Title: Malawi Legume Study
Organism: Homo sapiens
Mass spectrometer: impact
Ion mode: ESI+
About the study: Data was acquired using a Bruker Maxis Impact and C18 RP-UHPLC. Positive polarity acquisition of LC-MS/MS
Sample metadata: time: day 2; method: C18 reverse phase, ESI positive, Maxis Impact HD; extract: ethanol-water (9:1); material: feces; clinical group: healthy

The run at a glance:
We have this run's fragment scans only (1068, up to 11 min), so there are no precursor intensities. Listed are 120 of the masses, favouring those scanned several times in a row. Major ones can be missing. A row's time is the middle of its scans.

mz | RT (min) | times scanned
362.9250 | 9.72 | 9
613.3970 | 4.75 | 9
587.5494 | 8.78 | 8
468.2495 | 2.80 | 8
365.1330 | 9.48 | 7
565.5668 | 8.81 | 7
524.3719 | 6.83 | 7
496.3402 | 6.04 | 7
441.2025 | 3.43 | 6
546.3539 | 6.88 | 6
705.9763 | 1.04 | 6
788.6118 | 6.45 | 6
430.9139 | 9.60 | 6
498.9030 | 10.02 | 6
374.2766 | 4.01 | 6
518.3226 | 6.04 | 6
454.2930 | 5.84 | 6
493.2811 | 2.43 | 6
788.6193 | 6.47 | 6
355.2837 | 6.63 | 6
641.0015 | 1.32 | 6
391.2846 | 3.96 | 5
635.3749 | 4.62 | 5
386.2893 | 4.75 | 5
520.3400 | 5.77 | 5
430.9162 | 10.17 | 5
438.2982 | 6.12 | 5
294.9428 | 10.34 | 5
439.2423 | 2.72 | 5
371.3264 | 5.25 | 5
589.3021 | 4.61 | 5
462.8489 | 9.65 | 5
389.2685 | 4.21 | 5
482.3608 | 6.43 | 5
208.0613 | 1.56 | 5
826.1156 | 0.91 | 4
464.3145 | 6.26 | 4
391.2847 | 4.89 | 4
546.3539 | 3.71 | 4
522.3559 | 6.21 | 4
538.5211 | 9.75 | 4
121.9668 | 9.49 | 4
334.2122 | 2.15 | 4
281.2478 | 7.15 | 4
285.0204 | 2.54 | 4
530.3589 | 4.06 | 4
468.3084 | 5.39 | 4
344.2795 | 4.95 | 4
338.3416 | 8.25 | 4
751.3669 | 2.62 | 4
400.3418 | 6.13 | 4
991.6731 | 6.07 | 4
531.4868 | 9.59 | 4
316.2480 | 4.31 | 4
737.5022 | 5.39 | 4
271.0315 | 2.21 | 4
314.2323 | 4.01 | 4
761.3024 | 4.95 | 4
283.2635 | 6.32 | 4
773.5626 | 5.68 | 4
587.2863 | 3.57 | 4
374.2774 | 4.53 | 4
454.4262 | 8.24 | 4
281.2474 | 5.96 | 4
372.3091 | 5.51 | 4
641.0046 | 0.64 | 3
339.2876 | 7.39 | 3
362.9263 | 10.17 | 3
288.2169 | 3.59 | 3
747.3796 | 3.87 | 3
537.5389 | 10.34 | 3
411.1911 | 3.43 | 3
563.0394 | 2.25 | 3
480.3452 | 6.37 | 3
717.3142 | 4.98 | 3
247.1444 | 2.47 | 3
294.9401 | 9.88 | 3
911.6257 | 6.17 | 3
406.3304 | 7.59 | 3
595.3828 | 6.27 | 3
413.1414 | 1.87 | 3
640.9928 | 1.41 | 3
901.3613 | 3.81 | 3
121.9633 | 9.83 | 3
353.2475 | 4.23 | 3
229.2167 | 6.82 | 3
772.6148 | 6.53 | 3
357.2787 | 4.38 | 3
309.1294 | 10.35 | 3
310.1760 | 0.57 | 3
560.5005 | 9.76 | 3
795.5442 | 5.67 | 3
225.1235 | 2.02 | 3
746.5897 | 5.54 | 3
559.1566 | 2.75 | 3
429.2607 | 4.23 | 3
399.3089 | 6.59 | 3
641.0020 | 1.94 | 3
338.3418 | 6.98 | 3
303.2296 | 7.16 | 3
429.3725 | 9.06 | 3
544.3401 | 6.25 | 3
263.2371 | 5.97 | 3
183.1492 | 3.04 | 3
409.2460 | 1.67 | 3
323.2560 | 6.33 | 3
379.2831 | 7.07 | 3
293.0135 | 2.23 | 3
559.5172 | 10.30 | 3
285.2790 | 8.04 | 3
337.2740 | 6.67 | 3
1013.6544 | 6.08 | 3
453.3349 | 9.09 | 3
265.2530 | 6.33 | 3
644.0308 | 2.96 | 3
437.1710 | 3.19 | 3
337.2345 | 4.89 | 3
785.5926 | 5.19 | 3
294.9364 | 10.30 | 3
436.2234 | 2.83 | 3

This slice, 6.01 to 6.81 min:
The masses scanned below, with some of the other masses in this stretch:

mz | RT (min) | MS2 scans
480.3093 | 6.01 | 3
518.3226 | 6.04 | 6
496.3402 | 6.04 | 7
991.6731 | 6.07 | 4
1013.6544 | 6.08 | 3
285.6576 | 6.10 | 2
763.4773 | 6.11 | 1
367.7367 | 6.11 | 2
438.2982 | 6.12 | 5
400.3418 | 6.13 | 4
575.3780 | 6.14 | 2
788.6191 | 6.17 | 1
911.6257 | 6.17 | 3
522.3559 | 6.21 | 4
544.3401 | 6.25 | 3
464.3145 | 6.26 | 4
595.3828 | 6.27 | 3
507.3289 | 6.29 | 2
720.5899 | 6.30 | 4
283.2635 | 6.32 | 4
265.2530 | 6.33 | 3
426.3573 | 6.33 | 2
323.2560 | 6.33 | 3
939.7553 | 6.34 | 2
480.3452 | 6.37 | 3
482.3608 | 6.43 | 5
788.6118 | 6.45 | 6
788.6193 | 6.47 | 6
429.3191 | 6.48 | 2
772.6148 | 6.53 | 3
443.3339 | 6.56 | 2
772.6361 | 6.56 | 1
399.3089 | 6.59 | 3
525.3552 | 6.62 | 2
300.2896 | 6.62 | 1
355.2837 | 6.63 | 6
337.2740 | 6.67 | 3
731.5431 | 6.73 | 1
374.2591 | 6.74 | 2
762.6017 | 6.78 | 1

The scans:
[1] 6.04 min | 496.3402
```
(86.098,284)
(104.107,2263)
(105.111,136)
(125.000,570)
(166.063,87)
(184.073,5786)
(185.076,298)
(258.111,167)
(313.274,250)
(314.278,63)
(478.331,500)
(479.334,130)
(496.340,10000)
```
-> [M+H]+ of LPC 16:0, C24H50NO7P (rule-based lipid annotation).
Peak assignments: 496.340: C24H51NO7P+ (precursor); 478.331: C24H49NO6P+; 313.274: C19H37O3+; 184.073: C5H15NO4P+; 125.000: C2H6O4P+; 104.107: C5H14NO+; 86.098: C5H12N+

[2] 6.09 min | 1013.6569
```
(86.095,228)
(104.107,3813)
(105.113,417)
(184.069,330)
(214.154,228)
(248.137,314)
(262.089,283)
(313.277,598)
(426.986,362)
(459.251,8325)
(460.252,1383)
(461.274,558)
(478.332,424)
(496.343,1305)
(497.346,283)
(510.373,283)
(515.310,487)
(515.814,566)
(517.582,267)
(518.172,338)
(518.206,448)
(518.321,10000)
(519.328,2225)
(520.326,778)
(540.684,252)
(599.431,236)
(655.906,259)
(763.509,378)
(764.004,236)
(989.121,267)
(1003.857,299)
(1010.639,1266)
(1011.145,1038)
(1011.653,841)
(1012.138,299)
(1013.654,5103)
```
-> Elutes with scan 1, and together they fit one molecule, C24H50NO7P, as [M+H]+ there and [2M+Na]+ here. That would make the ion C48H100N2NaO14P2+.
Peak assignments: 104.107: C5H14NO+

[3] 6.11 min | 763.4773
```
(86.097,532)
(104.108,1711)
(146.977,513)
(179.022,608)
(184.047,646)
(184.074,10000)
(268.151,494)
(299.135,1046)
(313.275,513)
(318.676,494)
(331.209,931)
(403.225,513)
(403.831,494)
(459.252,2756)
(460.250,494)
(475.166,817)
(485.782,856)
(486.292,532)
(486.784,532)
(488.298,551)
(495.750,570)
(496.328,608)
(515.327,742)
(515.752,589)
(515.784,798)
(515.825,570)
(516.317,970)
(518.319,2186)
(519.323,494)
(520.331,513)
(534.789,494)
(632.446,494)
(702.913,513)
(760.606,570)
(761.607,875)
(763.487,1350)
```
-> Small ions: 104.108 C5H14NO+, 86.097 C5H12N+. Often a marker: 104.108 (choline); isomers are possible. No formula scored well. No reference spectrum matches.

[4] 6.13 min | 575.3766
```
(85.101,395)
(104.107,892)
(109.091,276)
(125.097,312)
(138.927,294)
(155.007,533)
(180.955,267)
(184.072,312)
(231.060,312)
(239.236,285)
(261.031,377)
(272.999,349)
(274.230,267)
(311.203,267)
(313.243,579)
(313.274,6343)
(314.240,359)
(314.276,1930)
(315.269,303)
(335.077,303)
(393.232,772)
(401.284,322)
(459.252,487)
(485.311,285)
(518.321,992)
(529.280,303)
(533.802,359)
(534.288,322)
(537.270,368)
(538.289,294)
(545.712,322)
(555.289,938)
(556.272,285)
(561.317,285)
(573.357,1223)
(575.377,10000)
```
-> Small ions: 104.107 C5H14NO+, 85.101 C6H13+. No formula scored well. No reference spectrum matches.

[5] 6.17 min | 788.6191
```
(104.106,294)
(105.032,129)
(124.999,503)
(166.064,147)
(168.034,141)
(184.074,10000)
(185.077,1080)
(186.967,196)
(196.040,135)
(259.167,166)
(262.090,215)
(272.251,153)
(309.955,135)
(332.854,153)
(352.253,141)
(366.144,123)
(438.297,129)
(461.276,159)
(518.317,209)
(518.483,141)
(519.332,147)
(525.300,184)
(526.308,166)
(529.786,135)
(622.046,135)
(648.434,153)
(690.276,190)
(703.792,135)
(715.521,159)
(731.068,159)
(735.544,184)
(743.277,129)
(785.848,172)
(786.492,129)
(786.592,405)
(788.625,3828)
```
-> Level 3: PC 36:1 | C44H86NO8P | [M+H]+. Only the total of carbons and double bonds is known.
Peak assignments: 788.625: C44H87NO8P+ (precursor); 184.074: C5H15NO4P+; 124.999: C2H6O4P+

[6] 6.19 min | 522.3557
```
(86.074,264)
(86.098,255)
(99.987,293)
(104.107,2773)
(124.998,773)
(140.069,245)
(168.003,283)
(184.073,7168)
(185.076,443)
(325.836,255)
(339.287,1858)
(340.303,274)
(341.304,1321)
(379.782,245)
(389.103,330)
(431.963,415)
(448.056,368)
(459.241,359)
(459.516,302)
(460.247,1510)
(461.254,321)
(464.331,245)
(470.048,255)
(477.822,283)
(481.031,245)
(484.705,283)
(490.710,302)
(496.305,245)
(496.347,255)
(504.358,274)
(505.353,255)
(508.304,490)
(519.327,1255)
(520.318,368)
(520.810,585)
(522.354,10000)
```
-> Fragments are those of a lysophosphatidylcholine. Mass fits LPC 18:1, C26H52NO7P, as [M+H]+.
Peak assignments: 522.354: C26H53NO7P+ (precursor); 341.304: C21H41O3+; 184.073: C5H15NO4P+; 104.107: C5H14NO+

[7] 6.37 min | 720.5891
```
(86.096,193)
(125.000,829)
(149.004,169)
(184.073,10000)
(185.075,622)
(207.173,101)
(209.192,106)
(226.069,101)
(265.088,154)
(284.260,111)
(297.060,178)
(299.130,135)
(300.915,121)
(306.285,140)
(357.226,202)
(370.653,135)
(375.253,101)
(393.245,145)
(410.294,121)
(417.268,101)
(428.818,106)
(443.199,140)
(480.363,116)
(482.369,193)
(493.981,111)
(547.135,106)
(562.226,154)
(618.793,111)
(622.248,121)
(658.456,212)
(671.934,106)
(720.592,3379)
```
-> Lipid: PC O-32:0 (C40H82NO7P, [M+H]+). Only the total of carbons and double bonds is known.
Peak assignments: 720.592: C40H83NO7P+ (precursor); 184.073: C5H15NO4P+; 125.000: C2H6O4P+

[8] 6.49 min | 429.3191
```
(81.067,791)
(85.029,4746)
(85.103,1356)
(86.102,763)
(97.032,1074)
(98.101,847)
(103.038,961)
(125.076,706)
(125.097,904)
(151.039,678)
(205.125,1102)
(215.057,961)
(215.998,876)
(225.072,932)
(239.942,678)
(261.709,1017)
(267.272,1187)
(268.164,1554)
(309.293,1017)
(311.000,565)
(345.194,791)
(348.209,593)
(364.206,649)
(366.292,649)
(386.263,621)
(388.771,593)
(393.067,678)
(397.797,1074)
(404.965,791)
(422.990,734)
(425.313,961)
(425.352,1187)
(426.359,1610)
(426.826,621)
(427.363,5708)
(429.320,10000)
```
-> Small ions: 125.097 C8H13O+, 103.038 C4H7O3+, 85.029 C4H5O2+. No formula scored well. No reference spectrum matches.

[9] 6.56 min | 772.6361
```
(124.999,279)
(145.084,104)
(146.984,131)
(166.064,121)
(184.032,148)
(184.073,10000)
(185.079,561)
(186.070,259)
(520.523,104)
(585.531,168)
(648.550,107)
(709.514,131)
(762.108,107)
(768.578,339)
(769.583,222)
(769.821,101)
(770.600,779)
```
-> A weak lead: SM 38:3;O2, C43H83N2O6P, [M+NH4]+. A better scan would help confirm this. (p = 0.54)

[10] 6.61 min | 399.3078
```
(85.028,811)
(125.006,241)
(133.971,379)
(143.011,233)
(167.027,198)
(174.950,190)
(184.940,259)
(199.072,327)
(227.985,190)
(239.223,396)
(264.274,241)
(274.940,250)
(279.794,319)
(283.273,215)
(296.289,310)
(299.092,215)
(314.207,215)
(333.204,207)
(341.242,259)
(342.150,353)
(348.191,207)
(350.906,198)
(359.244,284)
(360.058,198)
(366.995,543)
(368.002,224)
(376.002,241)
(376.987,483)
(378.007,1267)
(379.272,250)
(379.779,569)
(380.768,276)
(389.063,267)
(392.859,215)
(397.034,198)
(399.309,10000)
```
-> Best ion formula, uncertain: C21H44NaO5+. This ion alone may not settle the call.

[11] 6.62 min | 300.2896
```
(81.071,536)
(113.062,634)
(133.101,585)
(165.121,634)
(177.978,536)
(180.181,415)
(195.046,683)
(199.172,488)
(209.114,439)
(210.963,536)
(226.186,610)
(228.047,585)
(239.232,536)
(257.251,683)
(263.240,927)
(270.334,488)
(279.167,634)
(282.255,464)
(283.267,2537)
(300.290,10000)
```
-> Best ion formula, uncertain: C18H38NO2+.

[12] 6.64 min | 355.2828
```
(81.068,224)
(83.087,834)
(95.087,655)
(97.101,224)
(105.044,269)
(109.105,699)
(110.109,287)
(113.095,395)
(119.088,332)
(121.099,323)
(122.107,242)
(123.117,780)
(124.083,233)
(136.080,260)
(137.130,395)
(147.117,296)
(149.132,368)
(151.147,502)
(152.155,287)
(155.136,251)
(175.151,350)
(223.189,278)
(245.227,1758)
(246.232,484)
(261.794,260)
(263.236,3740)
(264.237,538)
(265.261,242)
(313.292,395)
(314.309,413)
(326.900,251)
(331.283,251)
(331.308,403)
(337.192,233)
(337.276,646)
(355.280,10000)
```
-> Small ions: 149.132 C11H17+, 147.117 C11H15+, 123.117 C9H15+, 105.044 C6H5N2+, 97.101 C7H13+, 83.087 C6H11+. Tentative formulas, best first: C21H39O4+ 0.27. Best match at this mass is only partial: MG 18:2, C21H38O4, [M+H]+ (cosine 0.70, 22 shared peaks).

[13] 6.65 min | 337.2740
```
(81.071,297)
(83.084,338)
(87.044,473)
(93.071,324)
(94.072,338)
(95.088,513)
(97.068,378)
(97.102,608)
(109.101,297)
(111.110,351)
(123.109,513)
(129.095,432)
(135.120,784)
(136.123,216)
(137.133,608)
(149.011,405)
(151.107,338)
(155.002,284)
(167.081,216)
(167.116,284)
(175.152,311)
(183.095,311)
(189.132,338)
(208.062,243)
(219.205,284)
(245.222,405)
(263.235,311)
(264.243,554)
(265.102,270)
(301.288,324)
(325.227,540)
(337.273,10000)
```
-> Ion formula C21H37O3+; adduct and structure open.

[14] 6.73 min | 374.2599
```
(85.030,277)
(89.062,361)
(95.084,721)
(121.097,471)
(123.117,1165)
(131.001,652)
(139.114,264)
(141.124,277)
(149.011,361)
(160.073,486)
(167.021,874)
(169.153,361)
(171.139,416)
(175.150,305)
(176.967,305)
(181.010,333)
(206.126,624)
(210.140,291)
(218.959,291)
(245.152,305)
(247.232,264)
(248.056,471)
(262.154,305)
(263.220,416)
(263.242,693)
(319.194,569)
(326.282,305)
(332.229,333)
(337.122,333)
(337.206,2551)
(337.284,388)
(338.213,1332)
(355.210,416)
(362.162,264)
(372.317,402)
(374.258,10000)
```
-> Small ions: 171.139 C10H19O2+, 123.117 C9H15+, 121.097 C4H13N2O2+. No formula scored well. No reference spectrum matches.

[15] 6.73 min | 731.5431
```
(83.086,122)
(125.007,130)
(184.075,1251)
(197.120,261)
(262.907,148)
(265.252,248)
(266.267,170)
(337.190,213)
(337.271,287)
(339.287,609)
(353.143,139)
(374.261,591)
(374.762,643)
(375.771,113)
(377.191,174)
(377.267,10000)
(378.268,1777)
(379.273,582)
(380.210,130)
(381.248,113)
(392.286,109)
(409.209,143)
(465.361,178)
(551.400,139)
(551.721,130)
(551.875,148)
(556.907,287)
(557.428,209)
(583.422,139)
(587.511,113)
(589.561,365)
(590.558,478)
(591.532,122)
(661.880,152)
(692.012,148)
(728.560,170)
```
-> Ion formula C42H76NaO8+; adduct and structure open. A better scan would help confirm this. (p = 0.97).
Peak assignments: 339.287: C19H40NaO3+

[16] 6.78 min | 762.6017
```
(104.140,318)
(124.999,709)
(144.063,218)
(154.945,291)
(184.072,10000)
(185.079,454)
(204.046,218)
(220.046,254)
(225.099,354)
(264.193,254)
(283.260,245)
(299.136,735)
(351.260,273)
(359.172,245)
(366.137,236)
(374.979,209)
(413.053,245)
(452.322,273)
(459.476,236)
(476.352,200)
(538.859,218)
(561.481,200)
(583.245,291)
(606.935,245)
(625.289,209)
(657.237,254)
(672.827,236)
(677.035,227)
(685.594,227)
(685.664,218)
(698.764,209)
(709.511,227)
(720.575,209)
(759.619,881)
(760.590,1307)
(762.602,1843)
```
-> Ion formula C42H85NO8P+; adduct and structure open.

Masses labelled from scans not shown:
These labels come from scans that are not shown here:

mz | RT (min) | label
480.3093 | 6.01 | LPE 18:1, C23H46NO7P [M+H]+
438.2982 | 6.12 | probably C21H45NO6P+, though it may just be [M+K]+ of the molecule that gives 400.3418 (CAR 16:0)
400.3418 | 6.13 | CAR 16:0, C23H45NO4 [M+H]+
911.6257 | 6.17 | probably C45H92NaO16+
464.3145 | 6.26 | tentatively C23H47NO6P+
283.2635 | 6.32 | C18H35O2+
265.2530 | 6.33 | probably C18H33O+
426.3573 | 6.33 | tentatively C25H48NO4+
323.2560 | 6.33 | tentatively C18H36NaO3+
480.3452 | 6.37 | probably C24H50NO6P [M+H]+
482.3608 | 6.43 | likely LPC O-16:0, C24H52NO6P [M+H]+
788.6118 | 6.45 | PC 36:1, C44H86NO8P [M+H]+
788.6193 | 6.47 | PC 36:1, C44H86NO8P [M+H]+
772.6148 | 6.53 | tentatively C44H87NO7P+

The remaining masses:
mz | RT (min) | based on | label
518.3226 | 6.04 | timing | probably [M+Na]+ of the molecule that gives 496.3402 (LPC 16:0)
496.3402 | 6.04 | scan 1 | LPC 16:0, C24H50NO7P [M+H]+
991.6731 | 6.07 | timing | probably [2M+H]+ of the molecule that gives 496.3402 (LPC 16:0)
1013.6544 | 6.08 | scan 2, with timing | probably [2M+Na]+ of the molecule that gives 496.3402 (LPC 16:0)
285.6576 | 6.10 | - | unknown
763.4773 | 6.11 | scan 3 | unknown
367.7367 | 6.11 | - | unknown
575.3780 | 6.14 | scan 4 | unknown
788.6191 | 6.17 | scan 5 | PC 36:1, C44H86NO8P [M+H]+
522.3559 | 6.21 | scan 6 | LPC 18:1, C26H52NO7P [M+H]+
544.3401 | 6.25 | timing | probably [M+Na]+ of the molecule that gives 522.3559 (LPC 18:1)
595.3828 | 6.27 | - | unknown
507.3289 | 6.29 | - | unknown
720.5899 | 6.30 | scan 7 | PC O-32:0, C40H82NO7P [M+H]+
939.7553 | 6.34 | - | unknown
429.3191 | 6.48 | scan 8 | unknown
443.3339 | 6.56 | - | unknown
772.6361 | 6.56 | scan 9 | tentatively SM 38:3;O2, C43H83N2O6P [M+NH4]+
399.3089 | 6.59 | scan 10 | tentatively C21H44NaO5+
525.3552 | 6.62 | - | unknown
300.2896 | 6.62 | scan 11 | tentatively C18H38NO2+
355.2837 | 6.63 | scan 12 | unknown
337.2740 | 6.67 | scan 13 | probably C21H37O3+
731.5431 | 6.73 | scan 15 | probably C42H76NaO8+
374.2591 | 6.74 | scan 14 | unknown
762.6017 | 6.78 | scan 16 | probably C42H85NO8P+

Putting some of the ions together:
- At 6.04 min, 4 masses probably come from one molecule, LPC 16:0 (C24H50NO7P): 496.3402 [M+H]+, 518.3226 [M+Na]+, 991.6731 [2M+H]+ and 1013.6544 [2M+Na]+.
- At 6.21 min, 2 masses probably come from one molecule, LPC 18:1 (C26H52NO7P): 522.3559 [M+H]+ and 544.3401 [M+Na]+.